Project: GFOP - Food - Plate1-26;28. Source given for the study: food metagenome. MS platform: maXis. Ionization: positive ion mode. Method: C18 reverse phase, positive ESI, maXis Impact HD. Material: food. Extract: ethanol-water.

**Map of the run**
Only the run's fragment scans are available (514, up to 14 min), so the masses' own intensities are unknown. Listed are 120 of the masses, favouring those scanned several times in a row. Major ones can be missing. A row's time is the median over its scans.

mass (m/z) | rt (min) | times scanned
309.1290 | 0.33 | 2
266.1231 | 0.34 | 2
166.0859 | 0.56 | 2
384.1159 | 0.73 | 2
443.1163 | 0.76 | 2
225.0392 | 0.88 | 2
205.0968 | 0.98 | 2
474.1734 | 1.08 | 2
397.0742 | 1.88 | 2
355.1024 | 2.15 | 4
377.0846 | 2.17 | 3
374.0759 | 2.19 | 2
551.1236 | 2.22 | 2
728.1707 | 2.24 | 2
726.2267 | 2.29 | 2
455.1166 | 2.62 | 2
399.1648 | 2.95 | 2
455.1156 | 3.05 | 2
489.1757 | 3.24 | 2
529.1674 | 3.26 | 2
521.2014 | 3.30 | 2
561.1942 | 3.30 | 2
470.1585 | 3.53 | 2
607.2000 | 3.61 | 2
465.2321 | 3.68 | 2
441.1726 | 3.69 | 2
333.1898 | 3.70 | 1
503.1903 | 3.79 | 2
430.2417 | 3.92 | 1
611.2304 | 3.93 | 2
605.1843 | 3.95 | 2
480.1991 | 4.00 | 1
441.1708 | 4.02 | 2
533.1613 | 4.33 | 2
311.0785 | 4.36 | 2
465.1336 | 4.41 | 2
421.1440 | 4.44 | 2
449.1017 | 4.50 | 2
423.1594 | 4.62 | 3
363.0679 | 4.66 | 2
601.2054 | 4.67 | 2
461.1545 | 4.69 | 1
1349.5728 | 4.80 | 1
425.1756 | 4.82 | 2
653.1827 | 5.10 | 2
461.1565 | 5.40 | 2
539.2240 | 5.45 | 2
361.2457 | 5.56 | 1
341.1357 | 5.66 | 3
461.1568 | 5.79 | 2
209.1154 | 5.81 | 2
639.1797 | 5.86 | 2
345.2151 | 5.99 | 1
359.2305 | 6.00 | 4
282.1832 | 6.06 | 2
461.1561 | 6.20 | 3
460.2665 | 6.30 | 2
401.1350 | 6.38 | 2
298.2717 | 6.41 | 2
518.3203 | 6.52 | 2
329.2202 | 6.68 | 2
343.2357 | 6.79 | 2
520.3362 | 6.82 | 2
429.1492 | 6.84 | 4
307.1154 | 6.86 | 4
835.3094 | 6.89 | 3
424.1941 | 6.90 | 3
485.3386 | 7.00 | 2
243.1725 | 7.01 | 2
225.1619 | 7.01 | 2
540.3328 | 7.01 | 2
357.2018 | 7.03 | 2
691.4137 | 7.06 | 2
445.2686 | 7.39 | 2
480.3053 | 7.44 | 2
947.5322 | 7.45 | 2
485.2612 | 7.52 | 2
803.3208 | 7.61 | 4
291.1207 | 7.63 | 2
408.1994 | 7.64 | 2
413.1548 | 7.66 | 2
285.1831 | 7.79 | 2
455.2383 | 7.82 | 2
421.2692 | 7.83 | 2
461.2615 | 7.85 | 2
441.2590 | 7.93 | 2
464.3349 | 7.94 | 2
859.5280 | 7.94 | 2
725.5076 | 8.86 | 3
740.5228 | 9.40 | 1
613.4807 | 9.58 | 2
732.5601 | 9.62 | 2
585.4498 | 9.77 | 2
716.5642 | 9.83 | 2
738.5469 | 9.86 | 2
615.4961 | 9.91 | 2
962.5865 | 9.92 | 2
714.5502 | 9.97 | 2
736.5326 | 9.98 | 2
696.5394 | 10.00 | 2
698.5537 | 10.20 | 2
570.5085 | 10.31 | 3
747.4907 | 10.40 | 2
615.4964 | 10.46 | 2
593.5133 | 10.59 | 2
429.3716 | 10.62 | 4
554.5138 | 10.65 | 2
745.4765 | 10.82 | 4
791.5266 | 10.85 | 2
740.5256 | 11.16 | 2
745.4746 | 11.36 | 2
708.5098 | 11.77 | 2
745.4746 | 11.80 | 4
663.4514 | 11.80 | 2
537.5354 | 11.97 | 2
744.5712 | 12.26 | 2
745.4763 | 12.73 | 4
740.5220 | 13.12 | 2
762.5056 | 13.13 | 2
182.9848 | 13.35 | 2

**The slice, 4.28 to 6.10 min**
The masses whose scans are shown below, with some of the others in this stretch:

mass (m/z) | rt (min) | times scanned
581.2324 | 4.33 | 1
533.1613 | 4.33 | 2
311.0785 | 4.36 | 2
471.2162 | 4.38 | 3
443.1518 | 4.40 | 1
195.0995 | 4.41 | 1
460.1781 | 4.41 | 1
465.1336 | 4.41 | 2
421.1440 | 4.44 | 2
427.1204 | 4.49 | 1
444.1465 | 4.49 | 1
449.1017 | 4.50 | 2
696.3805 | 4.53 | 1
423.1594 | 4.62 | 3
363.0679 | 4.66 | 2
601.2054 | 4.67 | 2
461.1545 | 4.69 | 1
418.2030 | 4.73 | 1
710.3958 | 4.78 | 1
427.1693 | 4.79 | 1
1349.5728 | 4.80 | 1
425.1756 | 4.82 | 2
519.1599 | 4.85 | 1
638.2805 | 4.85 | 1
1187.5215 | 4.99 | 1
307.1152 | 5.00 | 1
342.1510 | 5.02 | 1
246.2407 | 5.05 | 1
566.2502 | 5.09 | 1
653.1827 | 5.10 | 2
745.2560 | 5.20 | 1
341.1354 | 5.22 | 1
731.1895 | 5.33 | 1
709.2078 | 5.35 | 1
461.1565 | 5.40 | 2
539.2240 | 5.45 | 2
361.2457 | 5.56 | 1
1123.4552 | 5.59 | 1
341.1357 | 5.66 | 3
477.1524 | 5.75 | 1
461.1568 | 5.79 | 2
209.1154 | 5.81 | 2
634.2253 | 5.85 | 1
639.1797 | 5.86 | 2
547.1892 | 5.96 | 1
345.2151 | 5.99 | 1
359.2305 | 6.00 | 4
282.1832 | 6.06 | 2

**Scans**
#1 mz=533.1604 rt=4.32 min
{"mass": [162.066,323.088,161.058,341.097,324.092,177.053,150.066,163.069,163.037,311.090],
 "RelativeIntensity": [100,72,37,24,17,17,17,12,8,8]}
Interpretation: Likely formula C26H28O12 ([M+H]+, ion C26H29O12+).
Fragment ions:
  150.066 = C9H10O2+•
  161.058 = C10H9O2+
  162.066 = C10H10O2+•
  163.037 = C9H7O3+
  177.053 = C10H9O3+
  311.090 = C18H15O5+
  323.088 = C19H15O5+

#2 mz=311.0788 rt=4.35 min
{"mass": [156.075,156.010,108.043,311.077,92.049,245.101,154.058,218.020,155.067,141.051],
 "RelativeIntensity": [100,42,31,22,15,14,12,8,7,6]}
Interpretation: [M+H]+ of C12H14N4O4S, probably Sulfadimethoxine, COc1cc(NS(=O)(=O)c2ccc(N)cc2)nc(OC)n1. Likely class: Benzene and substituted derivatives.
Fragment ions:
  92.049 = C6H6N+
  108.043 = C6H6NO+
  156.010 = C6H6NO2S+
  156.075 = C6H10N3O2+
  245.101 = C12H13N4O2+
  311.077 = C12H15N4O4S+ (precursor)
Ranked candidates for C12H14N4O4S [M+H]+:
  Sulfadimethoxine, COc1cc(NS(=O)(=O)c2ccc(N)cc2)nc(OC)n1 (79%)
  sulphamoprine, COc1cc(OC)nc(NS(=O)(=O)c2ccc(N)cc2)n1 (9%)
  Sulfadoxine, COc1ncnc(NS(=O)(=O)c2ccc(N)cc2)c1OC (5%)
  not listed (7%)

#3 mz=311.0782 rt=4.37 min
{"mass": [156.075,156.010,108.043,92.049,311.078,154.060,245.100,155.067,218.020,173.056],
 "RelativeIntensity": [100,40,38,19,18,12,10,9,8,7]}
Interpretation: [M+H]+ of C12H14N4O4S, probably Sulfadimethoxine, COc1cc(NS(=O)(=O)c2ccc(N)cc2)nc(OC)n1. Likely class: Benzene and substituted derivatives.
Fragment ions:
  92.049 = C6H6N+
  108.043 = C6H6NO+
  154.060 = C6H8N3O2+
  156.075 = C6H10N3O2+
  311.078 = C12H15N4O4S+ (precursor)
Ranked candidates for C12H14N4O4S [M+H]+:
  Sulfadimethoxine, COc1cc(NS(=O)(=O)c2ccc(N)cc2)nc(OC)n1 (79%)
  sulphamoprine, COc1cc(OC)nc(NS(=O)(=O)c2ccc(N)cc2)n1 (9%)
  Sulfadoxine, COc1ncnc(NS(=O)(=O)c2ccc(N)cc2)c1OC (5%)
  not listed (7%)

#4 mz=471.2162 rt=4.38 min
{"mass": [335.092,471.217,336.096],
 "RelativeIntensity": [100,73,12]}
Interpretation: Likely formula C21H36O10 ([M+Na]+, ion C21H36NaO10+).
Fragment ions:
  335.092 = C11H20NaO10+
  471.217 = C21H36NaO10+ (precursor)

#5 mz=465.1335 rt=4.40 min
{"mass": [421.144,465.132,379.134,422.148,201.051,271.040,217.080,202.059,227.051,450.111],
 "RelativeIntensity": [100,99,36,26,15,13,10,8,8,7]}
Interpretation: Likely formula C20H26O11 ([M+Na]+, ion C20H26NaO11+). Another ion of the same compound would help confirm this.
Fragment ions:
  201.051 = C10H10NaO3+
  227.051 = C8H12NaO6+
  271.040 = C9H12NaO8+
  379.134 = C17H24NaO8+
  421.144 = C19H26NaO9+
  465.132 = C20H26NaO11+ (precursor)

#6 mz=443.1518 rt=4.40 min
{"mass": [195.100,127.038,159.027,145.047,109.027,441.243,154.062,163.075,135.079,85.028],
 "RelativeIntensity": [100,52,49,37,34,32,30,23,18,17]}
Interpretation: Elutes with scan 5, and the two masses fit one molecule, C20H26O11, as [M+Na]+ there and [M+H]+ here. That would make the ion C20H27O11+.
Fragment ions:
  85.028 = C4H5O2+
  109.027 = C6H5O2+
  127.038 = C6H7O3+
  135.079 = C9H11O+
  154.062 = C8H10O3+•
  159.027 = C6H7O5+
  163.075 = C10H11O2+
  195.100 = C11H15O3+

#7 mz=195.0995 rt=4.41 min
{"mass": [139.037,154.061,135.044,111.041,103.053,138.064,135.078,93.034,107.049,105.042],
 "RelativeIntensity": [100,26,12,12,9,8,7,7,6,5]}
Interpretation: Ion formula C11H15O3+; adduct and structure open. Likely class: Phenols. May be an in-source fragment.
Fragment ions:
  93.034 = C6H5O+
  103.053 = C8H7+
  107.049 = C7H7O+
  135.044 = C8H7O2+
  139.037 = C7H7O3+
  154.061 = C8H10O3+•

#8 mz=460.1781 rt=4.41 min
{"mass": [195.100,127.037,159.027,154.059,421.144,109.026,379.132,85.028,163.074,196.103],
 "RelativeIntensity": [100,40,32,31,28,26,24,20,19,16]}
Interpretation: Appears at about the same time as scan 5, and together they fit one molecule, C20H26O11, as [M+Na]+ there and [M+NH4]+ here. That would make the ion C20H30NO11+.

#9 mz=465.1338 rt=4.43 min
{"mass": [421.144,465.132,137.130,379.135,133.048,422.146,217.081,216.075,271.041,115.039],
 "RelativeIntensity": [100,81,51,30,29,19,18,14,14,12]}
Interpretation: Likely formula C20H26O11 ([M+Na]+, ion C20H26NaO11+). A better scan would help confirm this.
Fragment ions:
  115.039 = C5H7O3+
  133.048 = C5H9O4+
  216.075 = C11H13NaO3+•
  271.041 = C9H12NaO8+
  379.135 = C17H24NaO8+
  421.144 = C19H26NaO9+
  465.132 = C20H26NaO11+ (precursor)
Ranked candidates for C20H26O11 [M+Na]+:
  CC=Cc1cc(OC)c(OC2OC(COC(=O)CC(=O)O)C(O)C(O)C2O)c(OC)c1 (in silico) (14%)
  not listed (86%)

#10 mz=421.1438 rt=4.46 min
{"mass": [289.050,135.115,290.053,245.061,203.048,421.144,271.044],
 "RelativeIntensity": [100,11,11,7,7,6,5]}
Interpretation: Ranked ion formulas (unconfirmed): C16H25N2O11+ 0.39.

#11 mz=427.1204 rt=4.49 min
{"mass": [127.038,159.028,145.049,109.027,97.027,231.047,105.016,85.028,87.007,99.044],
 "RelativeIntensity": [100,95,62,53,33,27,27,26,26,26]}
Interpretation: By mass alone: 87.007 C3H3O3+, 85.028 C4H5O2+.

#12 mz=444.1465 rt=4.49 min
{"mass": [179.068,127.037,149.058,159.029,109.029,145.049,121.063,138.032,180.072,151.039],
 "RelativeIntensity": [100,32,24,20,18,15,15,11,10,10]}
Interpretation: By mass alone: 109.029 C6H5O2+.

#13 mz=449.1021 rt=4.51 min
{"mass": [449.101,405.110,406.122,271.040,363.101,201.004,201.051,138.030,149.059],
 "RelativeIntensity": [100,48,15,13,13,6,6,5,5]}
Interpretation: Precursor loses CO2 to 405.110, C3H2O3 to 363.101.

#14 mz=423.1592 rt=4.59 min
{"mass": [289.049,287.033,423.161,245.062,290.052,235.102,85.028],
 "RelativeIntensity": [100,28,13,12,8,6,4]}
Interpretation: Ion formula C19H28NaO9+; adduct and structure open. A better scan would help confirm this. Some main peaks are unassigned, so the spectrum may be mixed.

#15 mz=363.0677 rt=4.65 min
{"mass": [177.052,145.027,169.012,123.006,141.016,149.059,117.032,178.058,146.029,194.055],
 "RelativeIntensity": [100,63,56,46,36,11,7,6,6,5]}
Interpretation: Likely formula C17H14O9 ([M+H]+, ion C17H15O9+).
Fragment ions:
  117.032 = C8H5O+
  145.027 = C9H5O2+
  149.059 = C9H9O2+
  169.012 = C7H5O5+

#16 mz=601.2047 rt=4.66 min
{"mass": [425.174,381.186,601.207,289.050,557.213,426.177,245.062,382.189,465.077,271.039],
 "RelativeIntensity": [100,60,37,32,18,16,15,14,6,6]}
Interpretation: Precursor loses CO2 to 557.213, C6H8O6 to 425.174.

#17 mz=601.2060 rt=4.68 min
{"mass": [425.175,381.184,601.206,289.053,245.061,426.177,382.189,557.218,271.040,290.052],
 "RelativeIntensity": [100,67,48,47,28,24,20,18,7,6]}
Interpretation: Precursor loses CO2 to 557.218, C6H8O6 to 425.175.

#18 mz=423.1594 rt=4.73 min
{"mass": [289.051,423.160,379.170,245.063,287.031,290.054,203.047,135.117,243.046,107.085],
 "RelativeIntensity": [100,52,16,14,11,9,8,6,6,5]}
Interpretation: Likely formula C19H28O9 ([M+Na]+, ion C19H28NaO9+). Likely class: Prenol lipids.
Fragment ions:
  107.085 = C8H11+
  135.117 = C10H15+
  243.046 = C8H12NaO7+
  245.063 = C8H14NaO7+
  289.051 = C9H14NaO9+
  379.170 = C18H28NaO7+
  423.160 = C19H28NaO9+ (precursor)

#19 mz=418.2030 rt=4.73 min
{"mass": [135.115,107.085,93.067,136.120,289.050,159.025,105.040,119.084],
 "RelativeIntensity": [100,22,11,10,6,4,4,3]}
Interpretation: Likely formula C19H28O9 ([M+NH4]+, ion C19H32NO9+).
Fragment ions:
  107.085 = C8H11+
  135.115 = C10H15+

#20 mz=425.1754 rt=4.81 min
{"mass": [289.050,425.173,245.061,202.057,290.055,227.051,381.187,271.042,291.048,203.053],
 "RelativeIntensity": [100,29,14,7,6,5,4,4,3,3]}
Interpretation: Likely formula C19H30O9 ([M+Na]+, ion C19H30NaO9+).
Fragment ions:
  227.051 = C8H12NaO6+
  245.061 = C8H14NaO7+
  289.050 = C9H14NaO9+
  425.173 = C19H30NaO9+ (precursor)

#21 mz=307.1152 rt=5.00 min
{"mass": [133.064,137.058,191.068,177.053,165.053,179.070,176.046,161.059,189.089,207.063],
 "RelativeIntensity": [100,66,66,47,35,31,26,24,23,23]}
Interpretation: Ion formula C16H19O6+; adduct and structure open.
Fragment ions:
  133.064 = C9H9O+
  137.058 = C8H9O2+
  161.059 = C10H9O2+
  165.053 = C9H9O3+
  176.046 = C10H8O3+•
  177.053 = C10H9O3+
  179.070 = C10H11O3+
  207.063 = C11H11O4+

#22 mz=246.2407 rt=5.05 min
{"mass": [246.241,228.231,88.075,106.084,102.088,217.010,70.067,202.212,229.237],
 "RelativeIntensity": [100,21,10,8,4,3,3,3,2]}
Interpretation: Ion formula C14H32NO2+; adduct and structure open. A better scan would help confirm this.
Fragment ions:
  228.231 = C14H30NO+
  246.241 = C14H32NO2+ (precursor)

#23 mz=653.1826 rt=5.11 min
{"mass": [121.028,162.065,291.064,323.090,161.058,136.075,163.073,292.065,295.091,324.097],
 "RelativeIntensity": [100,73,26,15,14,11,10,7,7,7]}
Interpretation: Best ion formula, uncertain: C33H33O14+.
Fragment ions:
  121.028 = C7H5O2+
  161.058 = C10H9O2+
  291.064 = C18H11O4+
  323.090 = C19H15O5+

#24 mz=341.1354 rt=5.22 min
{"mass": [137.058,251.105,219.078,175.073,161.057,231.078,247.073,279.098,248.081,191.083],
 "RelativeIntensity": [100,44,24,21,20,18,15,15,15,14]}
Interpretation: Ion formula C20H21O5+; adduct and structure open.
Fragment ions:
  137.058 = C8H9O2+
  219.078 = C16H11O+
  231.078 = C17H11O+
  247.073 = C17H11O2+
  248.081 = C17H12O2+•
  251.105 = C17H15O2+

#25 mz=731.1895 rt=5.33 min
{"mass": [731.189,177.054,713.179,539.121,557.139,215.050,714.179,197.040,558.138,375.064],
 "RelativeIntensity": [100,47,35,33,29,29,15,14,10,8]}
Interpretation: Ion formula C36H36NaO15+; adduct and structure open. Another ion of the same compound would help confirm this.
Fragment ions:
  177.054 = C10H9O3+
  558.138 = C27H26O13+•
  713.179 = C36H34NaO14+
  731.189 = C36H36NaO15+ (precursor)

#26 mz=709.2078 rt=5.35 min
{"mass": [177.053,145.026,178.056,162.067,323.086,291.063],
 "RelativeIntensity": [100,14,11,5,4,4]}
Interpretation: Ion formula C36H37O15+; adduct and structure open.
Fragment ions:
  177.053 = C10H9O3+

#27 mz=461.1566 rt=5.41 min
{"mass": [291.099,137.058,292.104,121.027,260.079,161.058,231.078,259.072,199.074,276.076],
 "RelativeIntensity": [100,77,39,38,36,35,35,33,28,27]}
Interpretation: Likely formula C27H24O7 ([M+H]+, ion C27H25O7+).
Fragment ions:
  121.027 = C7H5O2+
  137.058 = C8H9O2+
  199.074 = C13H11O2+
  231.078 = C17H11O+
  259.072 = C18H11O2+
  276.076 = C18H12O3+•
  291.099 = C19H15O3+

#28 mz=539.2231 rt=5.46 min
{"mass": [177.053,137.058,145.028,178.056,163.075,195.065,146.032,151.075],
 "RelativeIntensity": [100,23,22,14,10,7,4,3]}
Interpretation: [M+H]+ of C30H34O9, probably Hanultarin, COc1cc(C=CC(=O)OCC(Cc2ccc(O)c(OC)c2)C(CO)Cc2ccc(O)c(OC)c2)ccc1O. Likely class: Dibenzylbutane lignans.
Fragment ions:
  137.058 = C8H9O2+
  145.028 = C9H5O2+
  163.075 = C10H11O2+
  177.053 = C10H9O3+ feruloyl acylium
  195.065 = C10H11O4+
Ranked candidates for C30H34O9 [M+H]+:
  Hanultarin, COc1cc(C=CC(=O)OCC(Cc2ccc(O)c(OC)c2)C(CO)Cc2ccc(O)c(OC)c2)ccc1O (74%)
  not listed (26%)

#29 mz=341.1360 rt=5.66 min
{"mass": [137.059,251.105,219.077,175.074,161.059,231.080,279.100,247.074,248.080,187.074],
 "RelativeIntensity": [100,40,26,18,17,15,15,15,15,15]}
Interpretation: Ion formula C20H21O5+; adduct and structure open.
Fragment ions:
  137.059 = C8H9O2+
  161.059 = C10H9O2+
  175.074 = C11H11O2+
  187.074 = C12H11O2+
  231.080 = C17H11O+
  247.074 = C17H11O2+
  251.105 = C17H15O2+
  279.100 = C18H15O3+

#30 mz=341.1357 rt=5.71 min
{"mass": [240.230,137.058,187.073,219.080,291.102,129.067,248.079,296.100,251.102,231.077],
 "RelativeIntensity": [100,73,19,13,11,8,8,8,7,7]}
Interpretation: Best ion formula, uncertain: C20H21O5+. A better scan would help confirm this.
Fragment ions:
  137.058 = C8H9O2+
  187.073 = C12H11O2+
  219.080 = C16H11O+
  291.102 = C19H15O3+
Ranked candidates for C20H22O6 [M+H-H2O]+:
  Dehydrodiconiferyl alcohol, COc1cc(C2Oc3c(OC)cc(C=CCO)cc3C2CO)ccc1O (8%)
  COc1cc(C2Oc3cc(C=CCO)cc(OC)c3C2CO)ccc1O (3%)
  not listed (89%)

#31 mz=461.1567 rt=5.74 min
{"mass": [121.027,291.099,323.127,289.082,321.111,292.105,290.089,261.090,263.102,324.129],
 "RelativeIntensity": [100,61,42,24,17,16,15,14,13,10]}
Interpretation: Likely formula C27H24O7 ([M+H]+, ion C27H25O7+).
Fragment ions:
  121.027 = C7H5O2+
  261.090 = C18H13O2+
  291.099 = C19H15O3+
  321.111 = C20H17O4+
  323.127 = C20H19O4+

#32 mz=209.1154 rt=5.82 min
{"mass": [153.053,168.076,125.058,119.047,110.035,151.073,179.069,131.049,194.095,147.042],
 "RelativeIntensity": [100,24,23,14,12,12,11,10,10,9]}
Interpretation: Likely formula C12H16O3 ([M+H]+, ion C12H17O3+). Likely class: Phenol ethers.
Fragment ions:
  110.035 = C6H6O2+•
  125.058 = C7H9O2+
  131.049 = C9H7O+
  147.042 = C9H7O2+
  153.053 = C8H9O3+
  179.069 = C10H11O3+
Ranked candidates for C12H16O3 [M+H]+:
  Elemicin, C=CCc1cc(OC)c(OC)c(OC)c1 (54%)
  gamma-Asarone, C=CCc1cc(OC)c(OC)cc1OC (20%)
  not listed (26%)

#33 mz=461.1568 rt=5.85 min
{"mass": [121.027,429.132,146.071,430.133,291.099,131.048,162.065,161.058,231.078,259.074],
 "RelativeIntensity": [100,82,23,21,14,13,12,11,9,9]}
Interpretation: Likely formula C27H24O7 ([M+H]+, ion C27H25O7+).
Fragment ions:
  121.027 = C7H5O2+
  131.048 = C9H7O+
  146.071 = C10H10O+•
  231.078 = C17H11O+
  259.074 = C18H11O2+
  291.099 = C19H15O3+
  429.132 = C26H21O6+

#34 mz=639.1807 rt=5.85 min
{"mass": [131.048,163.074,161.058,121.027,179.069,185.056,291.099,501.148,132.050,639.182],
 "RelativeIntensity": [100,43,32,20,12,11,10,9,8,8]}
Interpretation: Likely formula C34H32O11 ([M+Na]+, ion C34H32NaO11+). Likely class: Furanoid lignans.
Fragment ions:
  121.027 = C7H5O2+
  131.048 = C9H7O+
  161.058 = C10H9O2+
  163.074 = C10H11O2+
  179.069 = C10H11O3+
  185.056 = C10H10NaO2+
  501.148 = C27H26NaO8+
  639.182 = C34H32NaO11+ (precursor)
Ranked candidates for C34H32O11 [M+Na]+:
  COc1cc(C(O)C(COC(=O)c2ccc(O)cc2)Oc2ccc(C=CCOC(=O)c3ccc(O)cc3)cc2OC)ccc1O (in silico) (16%)
  COc1ccc(C(O)C(COC(=O)c2ccc(O)cc2)Oc2ccc(C=CCOC(=O)c3ccc(O)cc3)cc2OC)cc1O (in silico) (8%)
  not listed (76%)

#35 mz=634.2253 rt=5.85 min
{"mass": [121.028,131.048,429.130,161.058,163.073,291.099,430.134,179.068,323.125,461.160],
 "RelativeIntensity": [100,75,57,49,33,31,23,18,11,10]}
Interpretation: Appears at about the same time as scan 34, and the two masses fit one molecule, C34H32O11, as [M+Na]+ there and [M+NH4]+ here. So this ion is probably C34H36NO11+.
Fragment ions:
  121.028 = C7H5O2+
  131.048 = C9H7O+
  161.058 = C10H9O2+
  163.073 = C10H11O2+
  179.068 = C10H11O3+
  291.099 = C19H15O3+
  323.125 = C20H19O4+
  429.130 = C26H21O6+
  461.160 = C27H25O7+

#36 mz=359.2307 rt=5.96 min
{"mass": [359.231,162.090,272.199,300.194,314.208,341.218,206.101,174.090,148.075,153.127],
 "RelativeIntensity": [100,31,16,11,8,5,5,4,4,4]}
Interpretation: Likely formula C21H30N2O3 ([M+H]+, ion C21H31N2O3+).
Fragment ions:
  148.075 = C9H10NO+
  153.127 = C10H17O+
  162.090 = C10H12NO+
  174.090 = C11H12NO+
  272.199 = C18H26NO+
  300.194 = C19H26NO2+
  314.208 = C20H28NO2+
  359.231 = C21H31N2O3+ (precursor)

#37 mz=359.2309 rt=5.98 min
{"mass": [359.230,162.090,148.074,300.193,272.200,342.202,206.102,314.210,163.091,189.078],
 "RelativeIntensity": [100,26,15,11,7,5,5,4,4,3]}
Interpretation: Likely formula C21H30N2O3 ([M+H]+, ion C21H31N2O3+).
Fragment ions:
  162.090 = C10H12NO+
  189.078 = C11H11NO2+•
  272.200 = C18H26NO+
  300.193 = C19H26NO2+
  314.210 = C20H28NO2+
  359.230 = C21H31N2O3+ (precursor)

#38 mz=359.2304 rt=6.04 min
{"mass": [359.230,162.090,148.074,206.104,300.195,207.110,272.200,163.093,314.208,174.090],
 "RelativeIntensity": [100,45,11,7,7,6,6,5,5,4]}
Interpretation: Likely formula C21H30N2O3 ([M+H]+, ion C21H31N2O3+).
Fragment ions:
  162.090 = C10H12NO+
  174.090 = C11H12NO+
  206.104 = C11H14N2O2+•
  272.200 = C18H26NO+
  300.195 = C19H26NO2+
  314.208 = C20H28NO2+
  359.230 = C21H31N2O3+ (precursor)

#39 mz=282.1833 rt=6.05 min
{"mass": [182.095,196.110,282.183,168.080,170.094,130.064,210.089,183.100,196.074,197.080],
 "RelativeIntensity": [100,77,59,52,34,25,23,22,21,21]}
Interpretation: Likely formula C19H23NO ([M+H]+, ion C19H24NO+).
Fragment ions:
  130.064 = C9H8N+
  168.080 = C12H10N+
  170.094 = C12H12N+
  182.095 = C13H12N+
  196.074 = C13H10NO+
  196.110 = C14H14N+
  282.183 = C19H24NO+ (precursor)

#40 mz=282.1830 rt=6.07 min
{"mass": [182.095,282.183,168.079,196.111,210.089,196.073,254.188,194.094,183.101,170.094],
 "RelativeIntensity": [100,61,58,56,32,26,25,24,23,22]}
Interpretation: Precursor loses CO to 254.188.

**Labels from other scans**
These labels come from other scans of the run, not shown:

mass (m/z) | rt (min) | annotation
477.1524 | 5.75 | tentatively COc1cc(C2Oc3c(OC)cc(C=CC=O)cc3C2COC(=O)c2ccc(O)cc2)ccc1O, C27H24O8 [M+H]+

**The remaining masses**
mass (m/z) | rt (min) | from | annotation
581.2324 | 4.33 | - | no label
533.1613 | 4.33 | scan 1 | probably C26H28O12 [M+H]+
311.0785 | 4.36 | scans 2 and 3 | likely Sulfadimethoxine, C12H14N4O4S [M+H]+, often an added standard
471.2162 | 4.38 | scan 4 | probably C21H36O10 [M+Na]+
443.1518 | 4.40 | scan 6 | probably C20H26O11 [M+H]+
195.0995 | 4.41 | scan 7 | C11H15O3+
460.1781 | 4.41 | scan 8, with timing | probably [M+NH4]+ of the molecule that gives 443.1518 (C20H26O11)
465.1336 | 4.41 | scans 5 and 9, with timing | probably [M+Na]+ of the molecule that gives 443.1518 (C20H26O11)
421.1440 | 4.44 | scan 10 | no label
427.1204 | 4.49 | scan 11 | no label
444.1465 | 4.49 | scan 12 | no label
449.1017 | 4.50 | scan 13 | no label
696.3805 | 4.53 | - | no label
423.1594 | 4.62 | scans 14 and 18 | probably C19H28O9 [M+Na]+
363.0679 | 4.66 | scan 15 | probably C17H14O9 [M+H]+
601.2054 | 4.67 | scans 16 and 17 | no label
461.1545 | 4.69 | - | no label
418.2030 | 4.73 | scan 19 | probably C19H28O9 [M+NH4]+
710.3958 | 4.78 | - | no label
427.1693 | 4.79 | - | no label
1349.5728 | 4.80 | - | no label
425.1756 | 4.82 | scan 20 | probably C19H30O9 [M+Na]+
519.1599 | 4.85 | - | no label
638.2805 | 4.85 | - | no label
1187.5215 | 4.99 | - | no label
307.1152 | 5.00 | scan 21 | C16H19O6+
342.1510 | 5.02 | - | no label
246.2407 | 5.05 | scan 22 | probably C14H32NO2+
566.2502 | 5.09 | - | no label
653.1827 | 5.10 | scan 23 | tentatively C33H33O14+
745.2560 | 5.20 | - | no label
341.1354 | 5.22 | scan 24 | C20H21O5+
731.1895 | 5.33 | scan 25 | probably C36H36NaO15+
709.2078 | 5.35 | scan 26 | C36H37O15+
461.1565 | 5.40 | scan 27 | probably C27H24O7 [M+H]+
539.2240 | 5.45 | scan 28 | likely Hanultarin, C30H34O9 [M+H]+
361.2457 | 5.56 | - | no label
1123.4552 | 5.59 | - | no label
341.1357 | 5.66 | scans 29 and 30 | C20H21O5+
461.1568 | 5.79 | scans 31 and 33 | probably C27H24O7 [M+H]+
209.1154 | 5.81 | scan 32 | probably C12H16O3 [M+H]+
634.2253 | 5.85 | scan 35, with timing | probably [M+NH4]+ of the molecule that gives 639.1797 (C34H32O11)
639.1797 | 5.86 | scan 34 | probably C34H32O11 [M+Na]+
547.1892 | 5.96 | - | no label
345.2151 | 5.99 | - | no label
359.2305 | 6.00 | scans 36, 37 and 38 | probably C21H30N2O3 [M+H]+
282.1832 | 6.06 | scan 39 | probably C19H23NO [M+H]+

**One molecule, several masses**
- At 4.40 min, 3 masses probably come from one molecule, C20H26O11: 443.1518 [M+H]+, 465.1336 [M+Na]+ and 460.1781 [M+NH4]+.
- At 5.86 min, 2 masses probably come from one molecule, C34H32O11: 639.1797 [M+Na]+ and 634.2253 [M+NH4]+.